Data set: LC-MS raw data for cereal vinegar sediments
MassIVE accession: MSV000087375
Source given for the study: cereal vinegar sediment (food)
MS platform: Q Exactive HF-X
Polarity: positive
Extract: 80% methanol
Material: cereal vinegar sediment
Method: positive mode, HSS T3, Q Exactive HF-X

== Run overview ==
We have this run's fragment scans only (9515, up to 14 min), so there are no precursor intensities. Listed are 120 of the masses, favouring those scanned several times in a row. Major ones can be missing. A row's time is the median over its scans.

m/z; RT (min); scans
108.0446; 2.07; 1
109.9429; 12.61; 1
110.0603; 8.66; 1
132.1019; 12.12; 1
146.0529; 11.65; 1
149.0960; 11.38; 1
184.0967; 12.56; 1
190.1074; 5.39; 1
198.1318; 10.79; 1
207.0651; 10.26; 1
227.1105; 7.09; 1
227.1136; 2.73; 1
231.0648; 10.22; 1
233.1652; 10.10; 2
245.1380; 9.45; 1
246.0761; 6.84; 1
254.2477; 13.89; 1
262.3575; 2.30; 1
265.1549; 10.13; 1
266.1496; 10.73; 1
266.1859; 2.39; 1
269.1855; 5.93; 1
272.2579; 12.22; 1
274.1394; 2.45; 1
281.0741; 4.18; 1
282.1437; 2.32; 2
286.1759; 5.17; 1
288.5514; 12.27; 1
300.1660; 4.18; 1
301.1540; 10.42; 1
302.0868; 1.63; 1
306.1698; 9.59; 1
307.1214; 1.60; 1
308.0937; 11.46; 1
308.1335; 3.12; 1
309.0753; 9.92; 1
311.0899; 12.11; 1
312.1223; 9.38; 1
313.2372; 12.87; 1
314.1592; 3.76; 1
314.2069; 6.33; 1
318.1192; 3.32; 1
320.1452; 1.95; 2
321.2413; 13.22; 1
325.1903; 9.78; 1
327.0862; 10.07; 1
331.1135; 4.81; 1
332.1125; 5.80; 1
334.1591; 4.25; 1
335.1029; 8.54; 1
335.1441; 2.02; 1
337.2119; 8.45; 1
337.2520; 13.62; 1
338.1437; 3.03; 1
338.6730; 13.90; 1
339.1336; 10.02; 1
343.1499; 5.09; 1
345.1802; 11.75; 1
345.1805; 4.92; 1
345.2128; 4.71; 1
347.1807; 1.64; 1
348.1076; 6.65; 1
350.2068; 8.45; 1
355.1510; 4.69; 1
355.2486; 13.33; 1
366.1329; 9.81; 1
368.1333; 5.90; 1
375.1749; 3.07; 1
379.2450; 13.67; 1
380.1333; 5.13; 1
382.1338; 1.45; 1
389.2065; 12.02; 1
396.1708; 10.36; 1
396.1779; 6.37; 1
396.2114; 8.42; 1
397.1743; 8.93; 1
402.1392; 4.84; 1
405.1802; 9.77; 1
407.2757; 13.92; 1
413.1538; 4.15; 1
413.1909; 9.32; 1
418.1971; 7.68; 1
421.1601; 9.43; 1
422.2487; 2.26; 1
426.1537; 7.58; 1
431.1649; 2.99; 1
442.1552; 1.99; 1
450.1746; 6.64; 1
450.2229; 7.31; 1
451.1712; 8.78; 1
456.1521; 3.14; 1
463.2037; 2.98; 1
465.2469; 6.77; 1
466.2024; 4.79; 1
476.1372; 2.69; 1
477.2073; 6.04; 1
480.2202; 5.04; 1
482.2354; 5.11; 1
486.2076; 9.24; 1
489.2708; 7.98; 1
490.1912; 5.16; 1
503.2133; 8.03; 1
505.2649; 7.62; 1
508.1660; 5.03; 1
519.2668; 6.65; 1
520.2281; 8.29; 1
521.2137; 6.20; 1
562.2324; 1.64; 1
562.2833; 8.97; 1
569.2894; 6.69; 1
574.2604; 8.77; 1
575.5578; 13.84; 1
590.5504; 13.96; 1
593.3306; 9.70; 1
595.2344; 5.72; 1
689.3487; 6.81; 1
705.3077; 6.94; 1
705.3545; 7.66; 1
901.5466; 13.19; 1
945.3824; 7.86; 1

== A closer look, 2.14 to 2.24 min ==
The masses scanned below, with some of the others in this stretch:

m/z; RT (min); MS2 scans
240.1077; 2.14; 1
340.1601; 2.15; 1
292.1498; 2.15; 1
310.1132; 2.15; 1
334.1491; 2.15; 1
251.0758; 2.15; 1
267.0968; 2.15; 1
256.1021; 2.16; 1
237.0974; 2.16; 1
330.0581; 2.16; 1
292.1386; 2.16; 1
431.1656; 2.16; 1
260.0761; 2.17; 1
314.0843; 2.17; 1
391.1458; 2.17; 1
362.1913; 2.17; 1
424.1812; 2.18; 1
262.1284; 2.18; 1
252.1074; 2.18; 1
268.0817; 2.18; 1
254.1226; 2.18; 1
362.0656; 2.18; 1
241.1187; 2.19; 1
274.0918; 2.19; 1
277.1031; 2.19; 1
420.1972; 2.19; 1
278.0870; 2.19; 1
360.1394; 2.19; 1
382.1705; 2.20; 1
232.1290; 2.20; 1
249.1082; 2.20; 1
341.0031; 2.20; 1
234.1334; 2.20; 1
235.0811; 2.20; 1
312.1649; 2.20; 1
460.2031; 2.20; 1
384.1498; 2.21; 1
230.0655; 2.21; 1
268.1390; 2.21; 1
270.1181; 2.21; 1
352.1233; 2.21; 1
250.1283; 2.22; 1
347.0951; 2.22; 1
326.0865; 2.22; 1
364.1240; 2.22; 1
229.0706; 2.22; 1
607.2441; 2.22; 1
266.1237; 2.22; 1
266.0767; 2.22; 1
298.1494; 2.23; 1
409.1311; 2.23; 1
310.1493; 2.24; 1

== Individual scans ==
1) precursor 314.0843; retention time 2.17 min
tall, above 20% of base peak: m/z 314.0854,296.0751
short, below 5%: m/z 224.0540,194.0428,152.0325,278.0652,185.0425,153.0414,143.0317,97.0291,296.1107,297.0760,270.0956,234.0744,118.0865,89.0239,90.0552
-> [M+Na]+ of C11H17NO8; a weak lead is N-Fructosyl pyroglutamate, O=C(O)C1CCC(=O)N1CC1(O)OC(CO)C(O)C1O or something close to it.
Assigned peaks: 152.0325 C5H7NNaO3+; 185.0425 C6H10NaO5+; 194.0428 C7H9NNaO4+; 224.0540 C8H11NNaO5+ (C3H6O3 lost); 296.0751 C11H15NNaO7+ (H2O lost); 314.0854 C11H17NNaO8+ precursor
Structure candidates for C11H17NO8 [M+Na]+, most likely first: N-Fructosyl pyroglutamate, O=C(O)C1CCC(=O)N1CC1(O)OC(CO)C(O)C1O 18%; O=C(O)C1CCC(=O)N1CC1(O)OCC(O)C(O)C1O 9%; none of these 73%

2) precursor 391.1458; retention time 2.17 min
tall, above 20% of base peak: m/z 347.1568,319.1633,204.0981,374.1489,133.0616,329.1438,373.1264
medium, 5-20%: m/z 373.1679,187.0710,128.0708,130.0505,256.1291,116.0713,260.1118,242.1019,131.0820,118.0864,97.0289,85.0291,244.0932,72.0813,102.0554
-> Precursor loses CO2 to 347.1568. Low-mass fragments fit 131.0820 C5H11N2O2+, 130.0505 C5H8NO3+, 128.0708 C6H10NO2+, 118.0864 C5H12NO2+, 116.0713 C5H10NO2+, 102.0554 C4H8NO2+, 97.0289 C5H5O2+, 85.0291 C4H5O2+, 72.0813 C4H10N+. Ranked ion formulas (unconfirmed): C14H23N4O9+ 0.18.

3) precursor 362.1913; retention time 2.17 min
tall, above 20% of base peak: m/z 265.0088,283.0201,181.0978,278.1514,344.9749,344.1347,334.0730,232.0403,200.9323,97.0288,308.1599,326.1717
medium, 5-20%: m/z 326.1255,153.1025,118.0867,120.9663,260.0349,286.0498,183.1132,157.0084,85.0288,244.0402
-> Precursor loses 2 H2O to 326.1717. Low-mass fragments fit 153.1025 C8H13N2O+, 118.0867 C5H12NO2+, 97.0288 C5H5O2+, 85.0288 C4H5O2+.

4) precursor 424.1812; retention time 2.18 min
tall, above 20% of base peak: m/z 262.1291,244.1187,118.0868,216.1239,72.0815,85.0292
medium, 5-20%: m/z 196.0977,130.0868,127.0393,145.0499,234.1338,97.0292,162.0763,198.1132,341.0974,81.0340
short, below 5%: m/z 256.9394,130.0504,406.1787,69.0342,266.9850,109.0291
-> Composition C17H30NO11+; not identified further.
Assigned peaks: 69.0342 C4H5O+; 72.0815 C4H10N+; 81.0340 C5H5O+; 85.0292 C4H5O2+; 97.0292 C5H5O2+; 118.0868 C5H12NO2+; 127.0393 C6H7O3+; 130.0504 C5H8NO3+; 130.0868 C6H12NO2+; 145.0499 C6H9O4+; 162.0763 C6H12NO4+; 196.0977 C10H14NO3+; 198.1132 C10H16NO3+; 216.1239 C10H18NO4+; 234.1338 C10H20NO5+; 244.1187 C11H18NO5+; 262.1291 C11H20NO6+

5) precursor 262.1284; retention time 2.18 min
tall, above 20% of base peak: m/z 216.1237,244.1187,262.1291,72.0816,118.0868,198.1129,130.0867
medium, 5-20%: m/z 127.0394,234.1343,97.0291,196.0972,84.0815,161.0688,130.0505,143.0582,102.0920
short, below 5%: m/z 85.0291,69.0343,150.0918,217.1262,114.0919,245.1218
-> Composition C11H20NO6+; not identified further. Likely class: Carboxylic acids and derivatives.
Assigned peaks: 69.0343 C4H5O+; 72.0816 C4H10N+; 84.0815 C5H10N+; 85.0291 C4H5O2+; 97.0291 C5H5O2+; 102.0920 C5H12NO+; 118.0868 C5H12NO2+; 127.0394 C6H7O3+; 130.0505 C5H8NO3+; 130.0867 C6H12NO2+; 196.0972 C10H14NO3+; 198.1129 C10H16NO3+ (CH2O2 + H2O lost); 216.1237 C10H18NO4+ (CH2O2 lost); 234.1343 C10H20NO5+ (CO lost); 244.1187 C11H18NO5+ (H2O lost); 262.1291 C11H20NO6+ precursor

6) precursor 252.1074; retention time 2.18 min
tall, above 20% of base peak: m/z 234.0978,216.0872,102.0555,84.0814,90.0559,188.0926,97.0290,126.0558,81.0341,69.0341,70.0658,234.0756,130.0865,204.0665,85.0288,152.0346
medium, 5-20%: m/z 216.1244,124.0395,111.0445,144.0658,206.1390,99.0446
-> C9H18NO7+; most likely C9H17NO7 as [M+H]+. No structure assigned.
Assigned peaks: 69.0341 C4H5O+; 70.0658 C4H8N+; 81.0341 C5H5O+; 84.0814 C5H10N+; 85.0288 C4H5O2+; 90.0559 C3H8NO2+; 97.0290 C5H5O2+; 99.0446 C5H7O2+; 102.0555 C4H8NO2+; 111.0445 C6H7O2+; 124.0395 C6H6NO2+; 126.0558 C6H8NO2+; 130.0865 C6H12NO2+; 144.0658 C6H10NO3+; 152.0346 C7H6NO3+; 188.0926 C8H14NO4+ (CH2O2 + H2O lost); 216.0872 C9H14NO5+ (2 H2O lost); 234.0978 C9H16NO6+ (H2O lost)

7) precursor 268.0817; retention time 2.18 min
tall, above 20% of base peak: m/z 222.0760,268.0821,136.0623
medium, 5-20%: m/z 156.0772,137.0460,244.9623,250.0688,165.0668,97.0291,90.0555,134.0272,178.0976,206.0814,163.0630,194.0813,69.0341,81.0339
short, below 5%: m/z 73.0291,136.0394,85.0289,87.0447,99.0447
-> Tentative composition C12H14NO6+.

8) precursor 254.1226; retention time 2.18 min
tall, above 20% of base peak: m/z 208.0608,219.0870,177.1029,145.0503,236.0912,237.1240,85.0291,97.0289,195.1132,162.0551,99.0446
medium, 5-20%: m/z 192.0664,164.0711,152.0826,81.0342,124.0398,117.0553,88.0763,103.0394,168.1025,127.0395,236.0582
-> Tentative composition C9H20NO7+. This ion alone may not settle the call.
Assigned peaks: 81.0342 C5H5O+; 85.0291 C4H5O2+; 88.0763 C4H10NO+; 97.0289 C5H5O2+; 99.0446 C5H7O2+; 103.0394 C4H7O3+; 117.0553 C5H9O3+; 124.0398 C6H6NO2+; 127.0395 C6H7O3+; 145.0503 C6H9O4+; 164.0711 C9H10NO2+; 219.0870 C9H15O6+ (H2O + NH3 lost)

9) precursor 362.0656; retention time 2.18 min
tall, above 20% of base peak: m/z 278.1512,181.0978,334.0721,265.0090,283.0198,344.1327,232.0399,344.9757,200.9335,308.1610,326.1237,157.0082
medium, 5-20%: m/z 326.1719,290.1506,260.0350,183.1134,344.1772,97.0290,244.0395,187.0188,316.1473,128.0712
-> Precursor loses CO to 334.0721. Low-mass fragments fit 128.0712 C6H10NO2+, 97.0290 C5H5O2+.

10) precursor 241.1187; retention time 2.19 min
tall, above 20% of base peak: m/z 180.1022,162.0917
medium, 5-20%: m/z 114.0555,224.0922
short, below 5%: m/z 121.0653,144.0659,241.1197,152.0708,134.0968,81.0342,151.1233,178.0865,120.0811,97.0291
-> Composition C11H17N2O4+; not identified further. Likely class: Carboxylic acids and derivatives.
Assigned peaks: 114.0555 C5H8NO2+; 121.0653 C8H9O+; 144.0659 C6H10NO3+ (C5H7NO lost); 162.0917 C10H12NO+ (CH5NO3 lost); 180.1022 C10H14NO2+ (CH3NO2 lost); 224.0922 C11H14NO4+ (NH3 lost); 241.1197 C11H17N2O4+ precursor

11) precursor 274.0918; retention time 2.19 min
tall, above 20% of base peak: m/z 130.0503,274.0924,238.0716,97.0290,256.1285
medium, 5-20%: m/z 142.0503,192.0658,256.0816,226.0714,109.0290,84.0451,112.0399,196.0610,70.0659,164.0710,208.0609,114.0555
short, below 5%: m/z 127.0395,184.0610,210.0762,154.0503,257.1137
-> Composition C11H16NO7+; not identified further. Likely class: Carboxylic acids and derivatives.
Assigned peaks: 70.0659 C4H8N+; 84.0451 C4H6NO+; 97.0290 C5H5O2+; 109.0290 C6H5O2+; 112.0399 C5H6NO2+; 114.0555 C5H8NO2+; 127.0395 C6H7O3+; 130.0503 C5H8NO3+; 142.0503 C6H8NO3+; 154.0503 C7H8NO3+; 164.0710 C9H10NO2+; 184.0610 C8H10NO4+ (C3H6O3 lost); 192.0658 C10H10NO3+; 196.0610 C9H10NO4+ (C2H6O3 lost); 208.0609 C10H10NO4+; 210.0762 C10H12NO4+ (CH2O2 + H2O lost); 226.0714 C10H12NO5+ (CH4O2 lost); 238.0716 C11H12NO5+ (2 H2O lost); 274.0924 C11H16NO7+ precursor

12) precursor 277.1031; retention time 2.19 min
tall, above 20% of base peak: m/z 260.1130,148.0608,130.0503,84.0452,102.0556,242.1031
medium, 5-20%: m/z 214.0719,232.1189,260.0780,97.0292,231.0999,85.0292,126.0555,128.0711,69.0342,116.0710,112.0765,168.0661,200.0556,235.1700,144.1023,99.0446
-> Composition C10H17N2O7+; not identified further. Likely class: Carboxylic acids and derivatives.
Assigned peaks: 69.0342 C4H5O+; 84.0452 C4H6NO+; 85.0292 C4H5O2+; 97.0292 C5H5O2+; 99.0446 C5H7O2+; 102.0556 C4H8NO2+; 112.0765 C6H10NO+; 116.0710 C5H10NO2+; 126.0555 C6H8NO2+; 128.0711 C6H10NO2+; 130.0503 C5H8NO3+; 144.1023 C7H14NO2+; 148.0608 C5H10NO4+; 168.0661 C8H10NO3+; 200.0556 C8H10NO5+ (C2H7NO2 lost); 214.0719 C9H12NO5+ (CH5NO2 lost); 260.0780 C10H14NO7+ (NH3 lost)

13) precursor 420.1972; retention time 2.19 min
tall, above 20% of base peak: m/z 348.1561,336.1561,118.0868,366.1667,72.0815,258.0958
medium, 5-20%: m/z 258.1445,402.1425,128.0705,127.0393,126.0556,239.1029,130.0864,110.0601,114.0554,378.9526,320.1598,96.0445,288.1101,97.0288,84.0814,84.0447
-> Precursor loses 3 H2O to 366.1667. Low-mass fragments fit 130.0864 C6H12NO2+, 127.0393 C6H7O3+, 126.0556 C6H8NO2+, 118.0868 C5H12NO2+, 114.0554 C5H8NO2+, 97.0288 C5H5O2+, 96.0445 C5H6NO+, 84.0814 C5H10N+, 84.0447 C4H6NO+, 72.0815 C4H10N+. Ranked ion formulas (unconfirmed): C17H30N3O9+ 0.47.

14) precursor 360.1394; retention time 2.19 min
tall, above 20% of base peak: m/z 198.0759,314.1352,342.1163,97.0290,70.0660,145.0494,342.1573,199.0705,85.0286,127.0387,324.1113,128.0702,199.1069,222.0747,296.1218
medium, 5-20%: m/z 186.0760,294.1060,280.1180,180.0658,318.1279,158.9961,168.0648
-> Precursor loses CH2O2 to 314.1352. Low-mass fragments fit 97.0290 C5H5O2+, 85.0286 C4H5O2+, 70.0660 C4H8N+.

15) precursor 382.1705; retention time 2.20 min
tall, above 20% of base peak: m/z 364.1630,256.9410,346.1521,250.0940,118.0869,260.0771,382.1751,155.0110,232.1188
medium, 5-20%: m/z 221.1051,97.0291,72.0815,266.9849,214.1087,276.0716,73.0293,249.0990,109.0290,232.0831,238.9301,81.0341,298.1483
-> Tentative composition C15H28NO10+.
Assigned peaks: 72.0815 C4H10N+; 73.0293 C3H5O2+; 81.0341 C5H5O+; 97.0291 C5H5O2+; 109.0290 C6H5O2+; 118.0869 C5H12NO2+; 214.1087 C10H16NO4+; 221.1051 C12H15NO3+•; 232.0831 C9H14NO6+; 232.1188 C10H18NO5+; 249.0990 C10H17O7+; 250.0940 C9H16NO7+; 346.1521 C15H24NO8+ (2 H2O lost); 364.1630 C15H26NO9+ (H2O lost); 382.1751 C15H28NO10+ precursor

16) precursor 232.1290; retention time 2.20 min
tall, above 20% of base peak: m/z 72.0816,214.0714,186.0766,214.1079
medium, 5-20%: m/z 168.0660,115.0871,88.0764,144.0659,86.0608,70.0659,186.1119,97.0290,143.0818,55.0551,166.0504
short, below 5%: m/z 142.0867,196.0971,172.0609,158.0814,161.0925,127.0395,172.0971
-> C9H18N3O4+; most likely C9H17N3O4 as [M+H]+. No structure assigned.
Assigned peaks: 55.0551 C4H7+; 70.0659 C4H8N+; 72.0816 C4H10N+; 86.0608 C4H8NO+; 88.0764 C4H10NO+; 97.0290 C5H5O2+; 115.0871 C5H11N2O+; 142.0867 C7H12NO2+ (C2H6N2O2 lost); 143.0818 C6H11N2O2+ (C3H7NO2 lost); 144.0659 C6H10NO3+ (C3H8N2O lost); 168.0660 C8H10NO3+; 172.0609 C7H10NO4+ (C2H8N2 lost); 186.0766 C8H12NO4+ (CH6N2 lost)

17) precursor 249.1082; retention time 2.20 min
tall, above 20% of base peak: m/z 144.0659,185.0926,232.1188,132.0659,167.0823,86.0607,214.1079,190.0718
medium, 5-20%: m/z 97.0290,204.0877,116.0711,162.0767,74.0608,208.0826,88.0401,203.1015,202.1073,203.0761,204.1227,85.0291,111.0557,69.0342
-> C9H17N2O6+; most likely C9H16N2O6 as [M+H]+. No structure assigned. Likely class: Carboxylic acids and derivatives.
Assigned peaks: 69.0342 C4H5O+; 74.0608 C3H8NO+; 85.0291 C4H5O2+; 86.0607 C4H8NO+; 88.0401 C3H6NO2+; 97.0290 C5H5O2+; 111.0557 C5H7N2O+; 116.0711 C5H10NO2+; 132.0659 C5H10NO3+; 144.0659 C6H10NO3+; 162.0767 C6H12NO4+ (C3H5NO2 lost); 167.0823 C8H11N2O2+; 185.0926 C8H13N2O3+ (CH2O2 + H2O lost); 190.0718 C7H12NO5+ (C2H5NO lost); 204.0877 C8H14NO5+ (CH3NO lost); 208.0826 C7H14NO6+ (C2H3N lost)

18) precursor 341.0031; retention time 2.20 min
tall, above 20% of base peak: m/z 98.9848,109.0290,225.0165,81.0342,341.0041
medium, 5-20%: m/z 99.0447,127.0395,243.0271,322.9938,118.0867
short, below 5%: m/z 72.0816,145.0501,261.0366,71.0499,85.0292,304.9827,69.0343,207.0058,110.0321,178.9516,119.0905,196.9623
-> C6H15O12P2+; most likely C6H14O12P2 as [M+H]+. No structure assigned. Likely class: Organooxygen compounds.
Assigned peaks: 81.0342 C5H5O+; 98.9848 H4O4P+; 99.0447 C5H7O2+; 109.0290 C6H5O2+; 127.0395 C6H7O3+; 145.0501 C6H9O4+; 243.0271 C6H12O8P+ (H3PO4 lost); 322.9938 C6H13O11P2+ (H2O lost); 341.0041 C6H15O12P2+ precursor
Structure candidates for C6H14O12P2 [M+H]+, most likely first: 1,6-di-O-phosphono-fructose, O=C(COP(=O)(O)O)C(O)C(O)C(O)COP(=O)(O)O 16%; Fosfructose, O=P(O)(O)OCC1OC(O)(COP(=O)(O)O)C(O)C1O 14%; 1D-Myo-inositol 1,3-bisphosphate, O=P(O)(O)OC1C(O)C(O)C(O)C(OP(=O)(O)O)C1O 9%; Glucose-1,6-diphosphate, O=P(O)(O)OCC1OC(OP(=O)(O)O)C(O)C(O)C1O 7%; O=P(O)(O)OCC1OC(O)C(OP(=O)(O)O)C(O)C1O (in silico) 4%; none of these 50%

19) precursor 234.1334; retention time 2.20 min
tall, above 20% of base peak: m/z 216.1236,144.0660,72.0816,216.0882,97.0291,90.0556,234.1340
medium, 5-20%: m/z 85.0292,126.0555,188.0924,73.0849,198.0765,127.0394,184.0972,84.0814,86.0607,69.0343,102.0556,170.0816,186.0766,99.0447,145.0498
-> Composition C10H20NO5+; not identified further.
Assigned peaks: 69.0343 C4H5O+; 72.0816 C4H10N+; 84.0814 C5H10N+; 85.0292 C4H5O2+; 86.0607 C4H8NO+; 90.0556 C3H8NO2+; 97.0291 C5H5O2+; 99.0447 C5H7O2+; 102.0556 C4H8NO2+; 126.0555 C6H8NO2+; 127.0394 C6H7O3+; 144.0660 C6H10NO3+ (C4H10O2 lost); 145.0498 C6H9O4+ (C4H11NO lost); 170.0816 C8H12NO3+; 184.0972 C9H14NO3+; 186.0766 C8H12NO4+; 188.0924 C8H14NO4+ (C2H6O lost); 216.1236 C10H18NO4+ (H2O lost); 234.1340 C10H20NO5+ precursor

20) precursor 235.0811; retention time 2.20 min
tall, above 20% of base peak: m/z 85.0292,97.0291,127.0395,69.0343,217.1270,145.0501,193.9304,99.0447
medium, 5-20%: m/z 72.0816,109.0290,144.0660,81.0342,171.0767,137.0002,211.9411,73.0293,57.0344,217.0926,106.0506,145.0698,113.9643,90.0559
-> Tentative composition C9H15O7+.
Assigned peaks: 57.0344 C3H5O+; 69.0343 C4H5O+; 73.0293 C3H5O2+; 81.0342 C5H5O+; 85.0292 C4H5O2+; 97.0291 C5H5O2+; 99.0447 C5H7O2+; 109.0290 C6H5O2+; 127.0395 C6H7O3+; 145.0501 C6H9O4+ (C3H6O3 lost)

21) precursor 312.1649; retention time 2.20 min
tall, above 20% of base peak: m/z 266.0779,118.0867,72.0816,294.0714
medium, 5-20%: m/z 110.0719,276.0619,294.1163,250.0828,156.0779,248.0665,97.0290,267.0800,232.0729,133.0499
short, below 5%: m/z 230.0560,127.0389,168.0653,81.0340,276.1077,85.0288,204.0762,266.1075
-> Tentative composition C12H26NO8+. The call may need more than this one scan.

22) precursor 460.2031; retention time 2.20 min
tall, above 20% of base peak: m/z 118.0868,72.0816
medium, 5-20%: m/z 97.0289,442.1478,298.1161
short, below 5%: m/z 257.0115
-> Low-mass fragments fit 118.0868 C5H12NO2+, 97.0289 C5H5O2+, 72.0816 C4H10N+.

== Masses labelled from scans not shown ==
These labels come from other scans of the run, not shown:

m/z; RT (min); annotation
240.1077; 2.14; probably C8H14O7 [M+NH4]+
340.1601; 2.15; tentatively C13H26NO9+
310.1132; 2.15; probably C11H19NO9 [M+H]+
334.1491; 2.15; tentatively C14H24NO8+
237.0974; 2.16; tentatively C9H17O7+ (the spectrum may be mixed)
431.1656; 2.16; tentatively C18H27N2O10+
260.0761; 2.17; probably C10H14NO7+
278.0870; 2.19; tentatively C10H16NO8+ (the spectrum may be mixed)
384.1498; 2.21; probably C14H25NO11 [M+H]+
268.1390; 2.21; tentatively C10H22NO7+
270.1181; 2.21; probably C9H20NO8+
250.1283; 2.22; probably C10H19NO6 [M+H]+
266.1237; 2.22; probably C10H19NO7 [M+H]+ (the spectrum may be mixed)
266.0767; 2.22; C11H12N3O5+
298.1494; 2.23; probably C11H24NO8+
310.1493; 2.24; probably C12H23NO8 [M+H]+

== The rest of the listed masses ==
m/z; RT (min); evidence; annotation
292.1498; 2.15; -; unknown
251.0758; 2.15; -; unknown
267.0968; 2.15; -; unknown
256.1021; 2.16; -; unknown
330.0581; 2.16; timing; probably [M+K]+ of the molecule that gives 314.0843 (tentatively N-Fructosyl pyroglutamate or an isomer)
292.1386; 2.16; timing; probably [M+H-H2O]+ of the molecule that gives 310.1493 (C12H23NO8)
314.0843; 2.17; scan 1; tentatively N-Fructosyl pyroglutamate or an isomer, C11H17NO8 [M+Na]+
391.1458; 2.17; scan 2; unknown
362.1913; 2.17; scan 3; unknown
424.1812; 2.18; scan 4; C17H30NO11+
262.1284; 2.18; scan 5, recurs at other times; C11H20NO6+ (perhaps background, or a peak's tail)
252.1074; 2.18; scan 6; probably C9H17NO7 [M+H]+
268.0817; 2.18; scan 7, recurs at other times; tentatively C12H14NO6+ (perhaps background, or a peak's tail)
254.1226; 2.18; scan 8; tentatively C9H20NO7+
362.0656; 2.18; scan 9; unknown
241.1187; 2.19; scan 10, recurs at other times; C11H17N2O4+ (perhaps background, or a peak's tail)
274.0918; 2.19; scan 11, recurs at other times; C11H16NO7+ (perhaps background, or a peak's tail)
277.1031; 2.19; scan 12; C10H17N2O7+
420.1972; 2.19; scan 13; unknown
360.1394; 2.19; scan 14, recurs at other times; unknown (perhaps background, or a peak's tail)
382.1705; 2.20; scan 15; tentatively C15H28NO10+
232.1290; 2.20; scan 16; probably C9H17N3O4 [M+H]+
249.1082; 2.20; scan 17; probably C9H16N2O6 [M+H]+
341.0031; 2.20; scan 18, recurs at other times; probably C6H14O12P2 [M+H]+ (perhaps background, or a peak's tail)
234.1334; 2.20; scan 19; C10H20NO5+
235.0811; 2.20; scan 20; tentatively C9H15O7+
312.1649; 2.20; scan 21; tentatively C12H26NO8+
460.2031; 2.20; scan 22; unknown
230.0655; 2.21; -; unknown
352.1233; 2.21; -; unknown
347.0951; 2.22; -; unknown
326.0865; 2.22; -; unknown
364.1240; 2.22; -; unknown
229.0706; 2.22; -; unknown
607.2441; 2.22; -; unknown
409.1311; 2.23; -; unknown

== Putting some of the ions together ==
- At 2.17 min, 2 masses probably come from one molecule, tentatively N-Fructosyl pyroglutamate or an isomer (C11H17NO8): 314.0843 [M+Na]+ and 330.0581 [M+K]+.
- At 2.24 min, 2 masses probably come from one molecule, C12H23NO8: 310.1493 [M+H]+ and 292.1386 [M+H-H2O]+.